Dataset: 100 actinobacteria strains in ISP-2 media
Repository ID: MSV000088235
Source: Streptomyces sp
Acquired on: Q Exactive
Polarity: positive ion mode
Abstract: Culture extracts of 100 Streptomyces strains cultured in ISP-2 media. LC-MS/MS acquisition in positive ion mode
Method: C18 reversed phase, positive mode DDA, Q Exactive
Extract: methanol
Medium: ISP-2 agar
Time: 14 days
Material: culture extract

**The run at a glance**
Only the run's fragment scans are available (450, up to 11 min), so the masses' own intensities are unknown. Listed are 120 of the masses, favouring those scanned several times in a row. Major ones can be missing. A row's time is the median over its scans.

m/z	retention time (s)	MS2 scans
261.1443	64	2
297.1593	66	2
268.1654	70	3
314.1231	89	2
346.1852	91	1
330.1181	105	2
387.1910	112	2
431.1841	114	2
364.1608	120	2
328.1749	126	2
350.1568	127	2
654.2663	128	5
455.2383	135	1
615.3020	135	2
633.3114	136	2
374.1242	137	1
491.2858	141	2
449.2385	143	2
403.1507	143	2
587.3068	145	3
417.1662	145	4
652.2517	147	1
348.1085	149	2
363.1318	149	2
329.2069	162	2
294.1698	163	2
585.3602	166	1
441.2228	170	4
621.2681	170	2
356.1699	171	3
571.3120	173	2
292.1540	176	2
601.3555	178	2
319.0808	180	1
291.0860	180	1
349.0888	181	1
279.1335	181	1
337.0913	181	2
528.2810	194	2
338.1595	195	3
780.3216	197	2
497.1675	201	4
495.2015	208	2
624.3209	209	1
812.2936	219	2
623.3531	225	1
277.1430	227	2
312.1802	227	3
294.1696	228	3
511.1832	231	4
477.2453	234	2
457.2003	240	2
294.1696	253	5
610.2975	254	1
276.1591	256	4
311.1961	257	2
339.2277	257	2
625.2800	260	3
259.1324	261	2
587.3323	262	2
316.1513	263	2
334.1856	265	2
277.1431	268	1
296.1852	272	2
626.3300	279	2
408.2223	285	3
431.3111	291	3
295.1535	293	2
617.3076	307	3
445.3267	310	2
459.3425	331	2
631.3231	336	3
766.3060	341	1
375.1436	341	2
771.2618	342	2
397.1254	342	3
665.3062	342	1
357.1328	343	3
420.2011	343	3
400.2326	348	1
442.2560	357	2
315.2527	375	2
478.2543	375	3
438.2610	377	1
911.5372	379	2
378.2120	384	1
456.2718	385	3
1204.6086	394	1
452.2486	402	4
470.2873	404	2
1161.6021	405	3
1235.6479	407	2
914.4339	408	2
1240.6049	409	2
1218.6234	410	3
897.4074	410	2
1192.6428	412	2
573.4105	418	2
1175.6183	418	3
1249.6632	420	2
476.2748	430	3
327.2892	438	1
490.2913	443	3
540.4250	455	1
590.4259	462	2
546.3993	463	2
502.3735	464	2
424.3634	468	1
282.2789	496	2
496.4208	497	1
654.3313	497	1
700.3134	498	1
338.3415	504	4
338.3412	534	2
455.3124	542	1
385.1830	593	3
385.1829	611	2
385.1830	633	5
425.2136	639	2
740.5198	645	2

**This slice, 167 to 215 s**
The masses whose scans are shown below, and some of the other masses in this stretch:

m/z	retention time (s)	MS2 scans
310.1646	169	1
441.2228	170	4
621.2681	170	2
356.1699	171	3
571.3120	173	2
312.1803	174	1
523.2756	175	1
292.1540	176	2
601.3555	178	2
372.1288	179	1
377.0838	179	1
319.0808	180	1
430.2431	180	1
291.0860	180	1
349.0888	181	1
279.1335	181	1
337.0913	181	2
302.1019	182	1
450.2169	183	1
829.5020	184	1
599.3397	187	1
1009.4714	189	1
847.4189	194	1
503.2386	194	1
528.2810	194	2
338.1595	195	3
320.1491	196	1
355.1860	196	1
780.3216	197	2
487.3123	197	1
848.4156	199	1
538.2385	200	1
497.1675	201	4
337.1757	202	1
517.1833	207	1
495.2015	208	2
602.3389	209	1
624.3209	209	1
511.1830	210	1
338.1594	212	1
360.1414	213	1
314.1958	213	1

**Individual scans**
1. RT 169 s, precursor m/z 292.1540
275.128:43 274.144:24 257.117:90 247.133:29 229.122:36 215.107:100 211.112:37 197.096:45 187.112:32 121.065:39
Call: Ion formula C16H22NO4+; adduct and structure open. (p = 1.00).
Assigned peaks: 121.065 C8H9O+; 187.112 C13H15O+; 197.096 C14H13O+; 211.112 C15H15O+; 215.107 C14H15O2+; 229.122 C15H17O2+; 247.133 C15H19O3+; 257.117 C16H17O3+; 274.144 C16H20NO3+; 275.128 C16H19O4+

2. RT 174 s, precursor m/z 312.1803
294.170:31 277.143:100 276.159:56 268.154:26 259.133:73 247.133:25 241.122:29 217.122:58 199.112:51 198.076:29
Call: Ion formula C16H26NO5+; adduct and structure open. (p = 1.00).
Assigned peaks: 198.076 C9H12NO4+; 199.112 C14H15O+; 217.122 C14H17O2+; 241.122 C16H17O2+; 247.133 C15H19O3+; 259.133 C16H19O3+; 268.154 C14H22NO4+; 276.159 C16H22NO3+; 277.143 C16H21O4+; 294.170 C16H24NO4+

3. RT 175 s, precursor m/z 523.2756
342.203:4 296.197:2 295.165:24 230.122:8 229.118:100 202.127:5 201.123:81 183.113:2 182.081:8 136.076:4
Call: Likely formula C25H38N4O8 ([M+H]+, ion C25H39N4O8+). (p = 0.99).
Chance of each structure for C25H38N4O8 [M+H]+: CC(C)CC(NC(=O)C(N)CC(=O)O)C(=O)NC(CC(C)C)C(=O)NC(Cc1ccc(O)cc1)C(=O)O (in silico), p=0.08; CCC(C)C(NC(=O)C(N)CC(=O)O)C(=O)NC(CC(C)C)C(=O)NC(Cc1ccc(O)cc1)C(=O)O (in silico), p=0.06; CCC(C)C(NC(=O)C(N)CC(=O)O)C(=O)NC(C(=O)NC(Cc1ccc(O)cc1)C(=O)O)C(C)CC (in silico), p=0.03; CCC(C)C(NC(=O)C(CC(C)C)NC(=O)C(N)CC(=O)O)C(=O)NC(Cc1ccc(O)cc1)C(=O)O (in silico), p=0.03; something else, p=0.80
Assigned peaks: 136.076 C8H10NO+; 182.081 C9H12NO3+; 201.123 C9H17N2O3+; 229.118 C10H17N2O4+; 295.165 C15H23N2O4+

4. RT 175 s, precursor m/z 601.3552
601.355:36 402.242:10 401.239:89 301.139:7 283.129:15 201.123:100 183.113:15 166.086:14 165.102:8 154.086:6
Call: Putatively deferrioxamine E (C27H48N6O9, [M+H]+): O=C1CCC(=O)N(O)CCCCCNC(=O)CCC(=O)N(O)CCCCCNC(=O)CCC(=O)N(O)CCCCCN1 Regioisomers cannot be ruled out by MS2. Class: Phenylpropanoids and polyketides > Macrolactams.
Assigned peaks: 154.086 C8H12NO2+; 165.102 C9H13N2O+; 166.086 C9H12NO2+; 183.113 C9H15N2O2+; 201.123 C9H17N2O3+; 283.129 C13H19N2O5+; 401.239 C18H33N4O6+; 601.355 C27H49N6O9+ precursor

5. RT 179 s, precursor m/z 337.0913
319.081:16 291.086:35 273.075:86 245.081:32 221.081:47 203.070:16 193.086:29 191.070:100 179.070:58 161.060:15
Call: Ion formula C16H17O8+; adduct and structure open. (p = 0.99).
Assigned peaks: 161.060 C10H9O2+; 179.070 C10H11O3+; 191.070 C11H11O3+; 193.086 C11H13O3+; 203.070 C12H11O3+; 221.081 C12H13O4+; 245.081 C14H13O4+; 273.075 C15H13O5+; 291.086 C15H15O6+; 319.081 C16H15O7+

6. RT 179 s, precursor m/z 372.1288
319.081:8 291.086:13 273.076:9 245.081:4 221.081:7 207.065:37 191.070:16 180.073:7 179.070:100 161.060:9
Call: Likely formula C16H18O9 ([M+NH4]+, ion C16H22NO9+). (p = 0.99).
Assigned peaks: 161.060 C10H9O2+; 179.070 C10H11O3+; 191.070 C11H11O3+; 207.065 C11H11O4+; 221.081 C12H13O4+; 245.081 C14H13O4+; 273.076 C15H13O5+; 291.086 C15H15O6+; 319.081 C16H15O7+

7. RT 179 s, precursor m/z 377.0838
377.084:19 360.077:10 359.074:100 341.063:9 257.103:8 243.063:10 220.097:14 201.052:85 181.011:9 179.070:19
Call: Appears at about the same time as scan 6, and together they fit one molecule, C16H18O9, as [M+NH4]+ there and [M+Na]+ here. The ion is then C16H18NaO9+.
Assigned peaks: 179.070 C10H11O3+; 181.011 C6H6NaO5+; 201.052 C10H10NaO3+; 243.063 C12H12NaO4+; 257.103 C12H17O6+; 359.074 C16H16NaO8+; 377.084 C16H18NaO9+ precursor

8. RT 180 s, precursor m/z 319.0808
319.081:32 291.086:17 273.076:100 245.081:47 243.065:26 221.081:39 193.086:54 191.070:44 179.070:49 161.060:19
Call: Comes out with scan 6, and the two masses fit one molecule, C16H18O9, as [M+NH4]+ there and [M+H-2H2O]+ here. So this ion is probably C16H15O7+.
Assigned peaks: 161.060 C10H9O2+; 179.070 C10H11O3+; 191.070 C11H11O3+; 221.081 C12H13O4+; 243.065 C14H11O4+; 245.081 C14H13O4+; 273.076 C15H13O5+; 291.086 C15H15O6+; 319.081 C16H15O7+ precursor

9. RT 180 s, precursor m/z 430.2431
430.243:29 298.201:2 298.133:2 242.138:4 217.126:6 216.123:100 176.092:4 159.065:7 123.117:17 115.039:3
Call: [M+H]+ of C21H35NO8, probably COC(=O)CCC(=O)OCCN1C(C)(C)CC(OC(=O)CCC(=O)OC)CC1(C)C. (p = 0.77). Class: Carboxylic acids and derivatives.
Chance of each structure for C21H35NO8 [M+H]+: COC(=O)CCC(=O)OCCN1C(C)(C)CC(OC(=O)CCC(=O)OC)CC1(C)C, p=0.77; something else, p=0.23
Assigned peaks: 123.117 C9H15+; 159.065 C7H11O4+ from *CCOC(=O)CCC(=O)OC; 176.092 C7H14NO4+; 216.123 C10H18NO4+; 430.243 C21H36NO8+ precursor

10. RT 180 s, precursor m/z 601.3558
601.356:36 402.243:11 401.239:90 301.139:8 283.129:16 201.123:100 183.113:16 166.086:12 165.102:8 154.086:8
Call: deferrioxamine E, C27H48N6O9, [M+H]+, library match (level 2). SMILES O=C1CCC(=O)N(O)CCCCCNC(=O)CCC(=O)N(O)CCCCCNC(=O)CCC(=O)N(O)CCCCCN1 No standard was run, so an isomer is possible.
Assigned peaks: 154.086 C8H12NO2+; 165.102 C9H13N2O+; 166.086 C9H12NO2+; 183.113 C9H15N2O2+; 201.123 C9H17N2O3+; 401.239 C18H33N4O6+; 601.356 C27H49N6O9+ precursor

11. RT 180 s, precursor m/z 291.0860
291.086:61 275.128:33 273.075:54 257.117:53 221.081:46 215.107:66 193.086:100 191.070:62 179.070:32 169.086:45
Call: Ion formula C15H15O6+; adduct and structure open. (p = 1.00).
Assigned peaks: 179.070 C10H11O3+; 191.070 C11H11O3+; 193.086 C11H13O3+; 221.081 C12H13O4+; 273.075 C15H13O5+; 291.086 C15H15O6+ precursor

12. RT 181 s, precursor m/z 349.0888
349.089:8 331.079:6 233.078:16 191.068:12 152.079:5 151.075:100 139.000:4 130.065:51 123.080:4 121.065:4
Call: Tentative formulas, best first: C13H21N2O5S2+, score 0.49. Small ions: 130.065 C9H8N+. Commonly read as 130.065 (indole methylene), though other structures fit.

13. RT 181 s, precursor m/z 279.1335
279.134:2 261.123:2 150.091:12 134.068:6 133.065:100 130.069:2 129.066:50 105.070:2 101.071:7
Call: Likely formula C14H18N2O4 ([M+H]+, ion C14H19N2O4+). (p = 0.99).
Chance of each structure for C14H18N2O4 [M+H]+: 5-amino-2-[(3,5-dimethylbenzoyl)amino]-5-oxopentanoic acid, Cc1cc(C)cc(C(=O)NC(CCC(N)=O)C(=O)O)c1 (in silico), p=0.06; 5-amino-2-[(4-ethylbenzoyl)amino]-5-oxopentanoic acid, CCc1ccc(C(=O)NC(CCC(N)=O)C(=O)O)cc1 (in silico), p=0.05; something else, p=0.89
Assigned peaks: 101.071 C4H9N2O+; 129.066 C5H9N2O2+; 133.065 C9H9O+; 150.091 C9H12NO+; 279.134 C14H19N2O4+ precursor

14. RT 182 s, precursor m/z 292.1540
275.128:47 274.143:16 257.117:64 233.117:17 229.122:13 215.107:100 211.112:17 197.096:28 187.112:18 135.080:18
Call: Ion formula C16H22NO4+; adduct and structure open. (p = 1.00).
Assigned peaks: 135.080 C9H11O+; 187.112 C13H15O+; 197.096 C14H13O+; 211.112 C15H15O+; 215.107 C14H15O2+; 229.122 C15H17O2+; 233.117 C14H17O3+; 257.117 C16H17O3+; 274.143 C16H20NO3+; 275.128 C16H19O4+

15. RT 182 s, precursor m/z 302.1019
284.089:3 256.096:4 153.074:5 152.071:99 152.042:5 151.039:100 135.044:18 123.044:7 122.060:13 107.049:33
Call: Likely formula C16H15NO5 ([M+H]+, ion C16H16NO5+). (p = 0.99). Class: Carboxylic acids and derivatives.
Chance of each structure for C16H15NO5 [M+H]+: O=C(Cc1ccc(O)cc1)NC(C(=O)O)c1ccc(O)cc1 (in silico), p=0.19; something else, p=0.81
Assigned peaks: 107.049 C7H7O+; 122.060 C7H8NO+; 123.044 C7H7O2+; 135.044 C8H7O2+; 151.039 C8H7O3+; 152.071 C8H10NO2+

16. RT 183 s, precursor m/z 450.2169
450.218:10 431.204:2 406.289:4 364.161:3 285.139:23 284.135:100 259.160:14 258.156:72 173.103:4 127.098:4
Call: No confident match or formula.

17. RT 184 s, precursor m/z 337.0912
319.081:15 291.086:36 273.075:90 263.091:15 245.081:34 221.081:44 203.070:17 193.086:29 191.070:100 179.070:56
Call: Elutes with scan 6, and together they fit one molecule, C16H18O9, as [M+NH4]+ there and [M+H-H2O]+ here. The ion is then C16H17O8+.
Assigned peaks: 179.070 C10H11O3+; 191.070 C11H11O3+; 193.086 C11H13O3+; 203.070 C12H11O3+; 221.081 C12H13O4+; 245.081 C14H13O4+; 263.091 C14H15O5+; 273.075 C15H13O5+; 291.086 C15H15O6+; 319.081 C16H15O7+

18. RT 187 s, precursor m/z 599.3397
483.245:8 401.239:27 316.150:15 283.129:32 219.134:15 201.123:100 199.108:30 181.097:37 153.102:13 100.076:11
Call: Likely formula C27H46N6O9 ([M+H]+, ion C27H47N6O9+). (p = 0.88). Class: Macrolactams.
Chance of each structure for C27H46N6O9 [M+H]+: O=C1CCC(=O)N(O)CCCCCNC(=O)CCC(=O)N(O)CCCCCNC(=O)CCC(=O)N(O)CCCC=CN1 (in silico), p=0.15; something else, p=0.85
Assigned peaks: 100.076 C5H10NO+; 153.102 C8H13N2O+; 181.097 C9H13N2O2+; 199.108 C9H15N2O3+; 201.123 C9H17N2O3+; 219.134 C9H19N2O4+; 316.150 C13H22N3O6+; 401.239 C18H33N4O6+; 483.245 C22H35N4O8+

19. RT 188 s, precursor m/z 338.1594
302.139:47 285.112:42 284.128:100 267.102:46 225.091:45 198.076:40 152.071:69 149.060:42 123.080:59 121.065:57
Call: Ion formula C17H24NO6+; adduct and structure open. (p = 1.00).
Assigned peaks: 121.065 C8H9O+; 123.080 C8H11O+; 149.060 C9H9O2+; 152.071 C8H10NO2+; 198.076 C9H12NO4+; 225.091 C15H13O2+; 267.102 C17H15O3+; 284.128 C17H18NO3+; 285.112 C17H17O4+; 302.139 C17H20NO4+

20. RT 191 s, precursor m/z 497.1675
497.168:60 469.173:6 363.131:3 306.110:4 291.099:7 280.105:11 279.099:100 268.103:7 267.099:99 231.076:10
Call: [M+H]+ of C25H20N8O4; a weak lead is Guanitrypmycin B2-2, Nc1nc2[nH]c(C34CC5C(=O)NC(=Cc6ccc(O)cc6)C(=O)N5C3Nc3ccccc34)nc2c(=O)[nH]1 or something close to it. (p = 0.50).
Chance of each structure for C25H20N8O4 [M+H]+: Guanitrypmycin B2-2, Nc1nc2[nH]c(C34CC5C(=O)NC(=Cc6ccc(O)cc6)C(=O)N5C3Nc3ccccc34)nc2c(=O)[nH]1, p=0.11; Nc1nc2nc(-c3[nH]c4ccccc4c3CC3NC(=O)C(=Cc4ccc(O)cc4)NC3=O)[nH]c2c(=O)[nH]1, p=0.04; something else, p=0.85
Assigned peaks: 231.076 C12H11N2O3+; 267.099 C13H11N6O+; 279.099 C14H11N6O+; 280.105 C11H14N5O4+; 291.099 C15H11N6O+; 306.110 C15H12N7O+; 469.173 C24H21N8O3+; 497.168 C25H21N8O4+ precursor

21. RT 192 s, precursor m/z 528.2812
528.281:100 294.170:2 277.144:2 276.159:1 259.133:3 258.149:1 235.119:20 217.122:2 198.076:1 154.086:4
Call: Unknown.

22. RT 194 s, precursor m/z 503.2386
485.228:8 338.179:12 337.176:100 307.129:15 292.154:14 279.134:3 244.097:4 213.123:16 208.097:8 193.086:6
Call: Tentative formulas, best first: C26H35N2O8+, score 0.63. If C26H35N2O8+: peaks explained: 485.228 C26H33N2O7+, 337.176 C17H25N2O5+, 307.129 C15H19N2O5+, 292.154 C16H22NO4+, 244.097 C14H14NO3+, 213.123 C10H17N2O3+, 208.097 C11H14NO3+, 193.086 C11H13O3+.

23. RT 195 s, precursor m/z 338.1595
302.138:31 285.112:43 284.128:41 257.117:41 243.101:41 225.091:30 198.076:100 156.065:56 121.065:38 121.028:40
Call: Ion formula C17H24NO6+; adduct and structure open. (p = 1.00).
Assigned peaks: 121.028 C7H5O2+; 121.065 C8H9O+; 156.065 C7H10NO3+; 198.076 C9H12NO4+; 225.091 C15H13O2+; 243.101 C15H15O3+; 257.117 C16H17O3+; 284.128 C17H18NO3+; 285.112 C17H17O4+; 302.138 C17H20NO4+

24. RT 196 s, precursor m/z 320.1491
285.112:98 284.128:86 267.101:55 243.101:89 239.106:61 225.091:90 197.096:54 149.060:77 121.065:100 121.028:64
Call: Ion formula C17H22NO5+; adduct and structure open. (p = 1.00).
Assigned peaks: 121.028 C7H5O2+; 121.065 C8H9O+; 149.060 C9H9O2+; 197.096 C14H13O+; 225.091 C15H13O2+; 239.106 C16H15O2+; 243.101 C15H15O3+; 267.101 C17H15O3+; 284.128 C17H18NO3+; 285.112 C17H17O4+

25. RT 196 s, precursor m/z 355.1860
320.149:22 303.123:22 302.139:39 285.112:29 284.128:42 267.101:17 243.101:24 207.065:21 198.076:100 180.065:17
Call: Likely formula C17H23NO6 ([M+NH4]+, ion C17H27N2O6+). (p = 0.96).
Assigned peaks: 180.065 C9H10NO3+; 198.076 C9H12NO4+; 207.065 C11H11O4+; 243.101 C15H15O3+; 284.128 C17H18NO3+; 302.139 C17H20NO4+; 320.149 C17H22NO5+

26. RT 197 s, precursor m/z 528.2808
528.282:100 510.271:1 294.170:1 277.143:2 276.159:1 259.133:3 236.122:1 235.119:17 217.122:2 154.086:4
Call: The ion is best explained as C26H42NO10+.
Assigned peaks: 154.086 C8H12NO2+; 217.122 C14H17O2+; 235.119 C10H19O6+; 259.133 C16H19O3+; 276.159 C16H22NO3+; 277.143 C16H21O4+; 294.170 C16H24NO4+; 510.271 C26H40NO9+; 528.282 C26H42NO10+ precursor

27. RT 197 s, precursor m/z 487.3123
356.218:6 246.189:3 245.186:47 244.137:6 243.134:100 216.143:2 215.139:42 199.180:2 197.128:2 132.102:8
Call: Likely formula C23H42N4O7 ([M+H]+, ion C23H43N4O7+). (p = 0.99).
Assigned peaks: 132.102 C6H14NO2+; 215.139 C10H19N2O3+; 243.134 C11H19N2O4+; 245.186 C12H25N2O3+; 356.218 C17H30N3O5+

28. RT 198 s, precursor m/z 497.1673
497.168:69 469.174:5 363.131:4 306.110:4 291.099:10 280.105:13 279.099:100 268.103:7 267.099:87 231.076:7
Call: [M+H]+ of C25H20N8O4; a weak lead is Guanitrypmycin B2-2, Nc1nc2[nH]c(C34CC5C(=O)NC(=Cc6ccc(O)cc6)C(=O)N5C3Nc3ccccc34)nc2c(=O)[nH]1 or something close to it. (p = 0.50).
Chance of each structure for C25H20N8O4 [M+H]+: Guanitrypmycin B2-2, Nc1nc2[nH]c(C34CC5C(=O)NC(=Cc6ccc(O)cc6)C(=O)N5C3Nc3ccccc34)nc2c(=O)[nH]1, p=0.11; Nc1nc2nc(-c3[nH]c4ccccc4c3CC3NC(=O)C(=Cc4ccc(O)cc4)NC3=O)[nH]c2c(=O)[nH]1, p=0.04; something else, p=0.85
Assigned peaks: 231.076 C12H11N2O3+; 267.099 C13H11N6O+; 279.099 C14H11N6O+; 280.105 C11H14N5O4+; 291.099 C15H11N6O+; 306.110 C15H12N7O+; 363.131 C17H15N8O2+; 469.174 C24H21N8O3+; 497.168 C25H21N8O4+ precursor

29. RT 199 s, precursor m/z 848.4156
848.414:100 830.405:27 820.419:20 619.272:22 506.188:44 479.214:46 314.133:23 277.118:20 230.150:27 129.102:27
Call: Neutral losses: H2O to 830.405, CO to 820.419.

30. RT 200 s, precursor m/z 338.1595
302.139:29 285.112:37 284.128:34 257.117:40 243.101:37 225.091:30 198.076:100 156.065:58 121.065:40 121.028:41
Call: Comes out with scan 25, and together they fit one molecule, C17H23NO6, as [M+NH4]+ there and [M+H]+ here. The ion is then C17H24NO6+.
Assigned peaks: 121.028 C7H5O2+; 121.065 C8H9O+; 156.065 C7H10NO3+; 198.076 C9H12NO4+; 225.091 C15H13O2+; 243.101 C15H15O3+; 257.117 C16H17O3+; 284.128 C17H18NO3+; 285.112 C17H17O4+; 302.139 C17H20NO4+

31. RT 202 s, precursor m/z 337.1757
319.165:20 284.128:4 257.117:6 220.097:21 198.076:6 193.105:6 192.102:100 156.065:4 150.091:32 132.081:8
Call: Likely formula C17H24N2O5 ([M+H]+, ion C17H25N2O5+). (p = 0.99).
Assigned peaks: 132.081 C9H10N+; 150.091 C9H12NO+; 156.065 C7H10NO3+; 192.102 C11H14NO2+; 198.076 C9H12NO4+; 220.097 C12H14NO3+; 257.117 C16H17O3+; 284.128 C17H18NO3+; 319.165 C17H23N2O4+

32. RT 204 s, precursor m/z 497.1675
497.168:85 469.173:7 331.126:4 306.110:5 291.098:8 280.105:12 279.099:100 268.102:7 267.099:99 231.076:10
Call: [M+H]+ of C25H20N8O4; a weak lead is Guanitrypmycin B2-2, Nc1nc2[nH]c(C34CC5C(=O)NC(=Cc6ccc(O)cc6)C(=O)N5C3Nc3ccccc34)nc2c(=O)[nH]1 or something close to it. (p = 0.50).
Chance of each structure for C25H20N8O4 [M+H]+: Guanitrypmycin B2-2, Nc1nc2[nH]c(C34CC5C(=O)NC(=Cc6ccc(O)cc6)C(=O)N5C3Nc3ccccc34)nc2c(=O)[nH]1, p=0.11; Nc1nc2nc(-c3[nH]c4ccccc4c3CC3NC(=O)C(=Cc4ccc(O)cc4)NC3=O)[nH]c2c(=O)[nH]1, p=0.04; something else, p=0.85
Assigned peaks: 231.076 C12H11N2O3+; 267.099 C13H11N6O+; 279.099 C14H11N6O+; 280.105 C11H14N5O4+; 291.098 C15H11N6O+; 306.110 C15H12N7O+; 469.173 C24H21N8O3+; 497.168 C25H21N8O4+ precursor

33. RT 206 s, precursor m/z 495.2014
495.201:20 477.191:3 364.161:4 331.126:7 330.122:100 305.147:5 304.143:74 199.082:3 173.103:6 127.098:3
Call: Likely formula C21H30N6O6S ([M+H]+, ion C21H31N6O6S+). (p = 0.88).
Assigned peaks: 173.103 C6H13N4O2+; 495.201 C21H31N6O6S+ precursor

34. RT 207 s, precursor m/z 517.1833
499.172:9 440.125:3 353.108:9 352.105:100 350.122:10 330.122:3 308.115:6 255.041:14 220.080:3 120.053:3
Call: Appears at about the same time as scan 33, and together they fit one molecule, C21H30N6O6S, as [M+H]+ there and [M+Na]+ here. The ion is then C21H30N6NaO6S+.
Assigned peaks: 350.122 C16H17N5NaO3+; 499.172 C21H28N6NaO5S+

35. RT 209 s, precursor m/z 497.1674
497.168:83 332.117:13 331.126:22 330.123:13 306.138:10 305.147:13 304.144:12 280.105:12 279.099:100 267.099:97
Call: [M+H]+ of C25H20N8O4; a weak lead is Guanitrypmycin B2-2, Nc1nc2[nH]c(C34CC5C(=O)NC(=Cc6ccc(O)cc6)C(=O)N5C3Nc3ccccc34)nc2c(=O)[nH]1 or something close to it. (p = 0.50).
Chance of each structure for C25H20N8O4 [M+H]+: Guanitrypmycin B2-2, Nc1nc2[nH]c(C34CC5C(=O)NC(=Cc6ccc(O)cc6)C(=O)N5C3Nc3ccccc34)nc2c(=O)[nH]1, p=0.11; Nc1nc2nc(-c3[nH]c4ccccc4c3CC3NC(=O)C(=Cc4ccc(O)cc4)NC3=O)[nH]c2c(=O)[nH]1, p=0.04; something else, p=0.85
Assigned peaks: 267.099 C13H11N6O+; 279.099 C14H11N6O+; 304.144 C19H18N3O+; 330.123 C20H16N3O2+; 331.126 C13H15N8O3+; 497.168 C25H21N8O4+ precursor

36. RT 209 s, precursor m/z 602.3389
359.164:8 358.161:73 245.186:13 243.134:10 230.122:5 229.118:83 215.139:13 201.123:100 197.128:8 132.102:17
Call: [M+H]+ of C27H47N5O10; a weak lead is CCC(C)C(N)C(=O)NC(CC(=O)O)C(=O)NC(CCC(=O)O)C(=O)NC(C(=O)NC(CC(C)C)C(=O)O)C(C)CC or something close to it. (p = 0.50).
Assigned peaks: 132.102 C6H14NO2+; 197.128 C10H17N2O2+; 201.123 C9H17N2O3+; 215.139 C10H19N2O3+; 229.118 C10H17N2O4+; 243.134 C11H19N2O4+; 245.186 C12H25N2O3+; 358.161 C15H24N3O7+

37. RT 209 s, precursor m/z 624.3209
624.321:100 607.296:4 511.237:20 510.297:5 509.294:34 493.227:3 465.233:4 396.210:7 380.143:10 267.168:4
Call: Elutes with scan 36, and together they fit one molecule, C27H47N5O10, as [M+H]+ there and [M+Na]+ here. So this ion is probably C27H47N5NaO10+.
Chance of each structure for C27H47N5O10 [M+Na]+: O=C1CCC(=O)N(O)CCCCCNC(=O)CCC(=O)N(O)CCCCCOC(=O)CCC(=O)N(O)CCCCCN1, p=0.38; something else, p=0.62
Assigned peaks: 493.227 C21H34N4NaO8+; 509.294 C23H42N4NaO7+; 511.237 C21H36N4NaO9+; 607.296 C27H44N4NaO10+; 624.321 C27H47N5NaO10+ precursor

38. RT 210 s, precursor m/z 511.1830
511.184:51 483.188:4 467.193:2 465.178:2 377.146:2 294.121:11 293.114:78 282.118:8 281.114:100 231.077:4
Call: Likely formula C26H22N8O4 ([M+H]+, ion C26H23N8O4+). (p = 0.98). Class: Indoles and derivatives.
Chance of each structure for C26H22N8O4 [M+H]+: Guanitrypmycin A2-1, Cn1c(C23CC4C(=O)NC(=Cc5ccc(O)cc5)C(=O)N4C2Nc2ccccc23)nc2c(=O)[nH]c(N)nc21, p=0.50; something else, p=0.50
Assigned peaks: 281.114 C14H13N6O+; 293.114 C15H13N6O+; 294.121 C12H16N5O4+; 483.188 C25H23N8O3+; 511.184 C26H23N8O4+ precursor

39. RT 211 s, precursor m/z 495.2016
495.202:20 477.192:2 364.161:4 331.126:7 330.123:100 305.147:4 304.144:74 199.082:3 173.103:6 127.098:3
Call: Likely formula C21H30N6O6S ([M+H]+, ion C21H31N6O6S+). (p = 0.88). Class: Carboxylic acids and derivatives.
Assigned peaks: 173.103 C6H13N4O2+; 364.161 C16H22N5O5+; 495.202 C21H31N6O6S+ precursor

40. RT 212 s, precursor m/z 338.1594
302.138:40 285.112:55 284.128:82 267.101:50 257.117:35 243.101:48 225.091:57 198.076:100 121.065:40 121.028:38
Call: Ion formula C17H24NO6+; adduct and structure open. (p = 1.00).
Assigned peaks: 121.028 C7H5O2+; 121.065 C8H9O+; 198.076 C9H12NO4+; 225.091 C15H13O2+; 243.101 C15H15O3+; 257.117 C16H17O3+; 267.101 C17H15O3+; 284.128 C17H18NO3+; 285.112 C17H17O4+; 302.138 C17H20NO4+

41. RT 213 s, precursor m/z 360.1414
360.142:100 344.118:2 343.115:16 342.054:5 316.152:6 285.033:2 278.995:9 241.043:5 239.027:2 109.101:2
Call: Ion formula probably C17H23NNaO6+.

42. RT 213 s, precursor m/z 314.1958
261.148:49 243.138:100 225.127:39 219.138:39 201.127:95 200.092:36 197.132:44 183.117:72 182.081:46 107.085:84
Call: Ion formula C16H28NO5+; adduct and structure open. (p = 0.95).
Assigned peaks: 107.085 C8H11+; 182.081 C9H12NO3+; 183.117 C14H15+; 197.132 C15H17+; 200.092 C9H14NO4+; 201.127 C14H17O+; 219.138 C14H19O2+; 225.127 C16H17O+; 243.138 C16H19O2+; 261.148 C16H21O3+

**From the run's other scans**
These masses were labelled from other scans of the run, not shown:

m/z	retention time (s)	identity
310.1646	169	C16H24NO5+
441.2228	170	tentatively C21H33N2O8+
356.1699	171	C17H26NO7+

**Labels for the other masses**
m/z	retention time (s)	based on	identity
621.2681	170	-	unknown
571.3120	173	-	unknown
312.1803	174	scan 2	C16H26NO5+
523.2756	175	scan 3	probably C25H38N4O8 [M+H]+
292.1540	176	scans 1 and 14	C16H22NO4+
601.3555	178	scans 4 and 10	putatively deferrioxamine E, C27H48N6O9 [M+H]+
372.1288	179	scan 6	probably C16H18O9 [M+NH4]+
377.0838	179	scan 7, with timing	probably [M+Na]+ of the molecule that gives 372.1288 (C16H18O9)
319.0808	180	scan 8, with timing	probably [M+H-2H2O]+ of the molecule that gives 372.1288 (C16H18O9)
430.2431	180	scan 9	likely COC(=O)CCC(=O)OCCN1C(C)(C)CC(OC(=O)CCC(=O)OC)CC1(C)C, C21H35NO8 [M+H]+, usually a lab contaminant
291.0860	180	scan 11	C15H15O6+
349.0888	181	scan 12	unknown
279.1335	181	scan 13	probably C14H18N2O4 [M+H]+
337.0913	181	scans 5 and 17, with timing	probably [M+H-H2O]+ of the molecule that gives 372.1288 (C16H18O9)
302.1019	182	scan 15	probably C16H15NO5 [M+H]+
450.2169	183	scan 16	unknown
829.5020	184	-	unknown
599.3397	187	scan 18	probably C27H46N6O9 [M+H]+
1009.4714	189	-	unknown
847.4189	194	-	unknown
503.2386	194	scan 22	unknown
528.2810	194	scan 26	C26H42NO10+
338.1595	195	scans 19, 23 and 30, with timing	probably [M+H]+ of the molecule that gives 355.1860 (C17H23NO6)
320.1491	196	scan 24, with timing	probably [M+H-H2O]+ of the molecule that gives 355.1860 (C17H23NO6)
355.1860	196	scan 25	probably C17H23NO6 [M+NH4]+
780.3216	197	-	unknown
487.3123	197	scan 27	probably C23H42N4O7 [M+H]+
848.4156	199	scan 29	unknown
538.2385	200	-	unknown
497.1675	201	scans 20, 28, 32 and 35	tentatively Guanitrypmycin B2-2 or an isomer, C25H20N8O4 [M+H]+
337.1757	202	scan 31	probably C17H24N2O5 [M+H]+
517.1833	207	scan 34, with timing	probably [M+Na]+ of the molecule that gives 495.2015 (C21H30N6O6S)
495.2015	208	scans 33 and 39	probably C21H30N6O6S [M+H]+
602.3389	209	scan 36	tentatively CCC(C)C(N)C(=O)NC(CC(=O)O)C(=O)NC(CCC(=O)O)C(=O)NC(C(=O)NC(CC(C)C)C(=O)O)C(C)CC or an isomer, C27H47N5O10 [M+H]+
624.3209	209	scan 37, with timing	probably [M+Na]+ of the molecule that gives 602.3389 (C27H47N5O10)
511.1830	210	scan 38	probably C26H22N8O4 [M+H]+
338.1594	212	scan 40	C17H24NO6+
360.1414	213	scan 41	tentatively C17H23NNaO6+
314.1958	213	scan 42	C16H28NO5+

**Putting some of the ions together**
- At 179 s, 4 masses probably come from one molecule, C16H18O9: 372.1288 [M+NH4]+, 377.0838 [M+Na]+, 337.0913 [M+H-H2O]+ and 319.0808 [M+H-2H2O]+.
- At 196 s, 3 masses probably come from one molecule, C17H23NO6: 355.1860 [M+NH4]+, 338.1595 [M+H]+ and 320.1491 [M+H-H2O]+.
- At 208 s, 2 masses probably come from one molecule, C21H30N6O6S: 495.2015 [M+H]+ and 517.1833 [M+Na]+.
- At 209 s, 2 masses probably come from one molecule, tentatively CCC(C)C(N)C(=O)NC(CC(=O)O)C(=O)NC(CCC(=O)O)C(=O)NC(C(=O)NC(CC(C)C)C(=O)O)C(C)CC or an isomer (C27H47N5O10): 602.3389 [M+H]+ and 624.3209 [M+Na]+.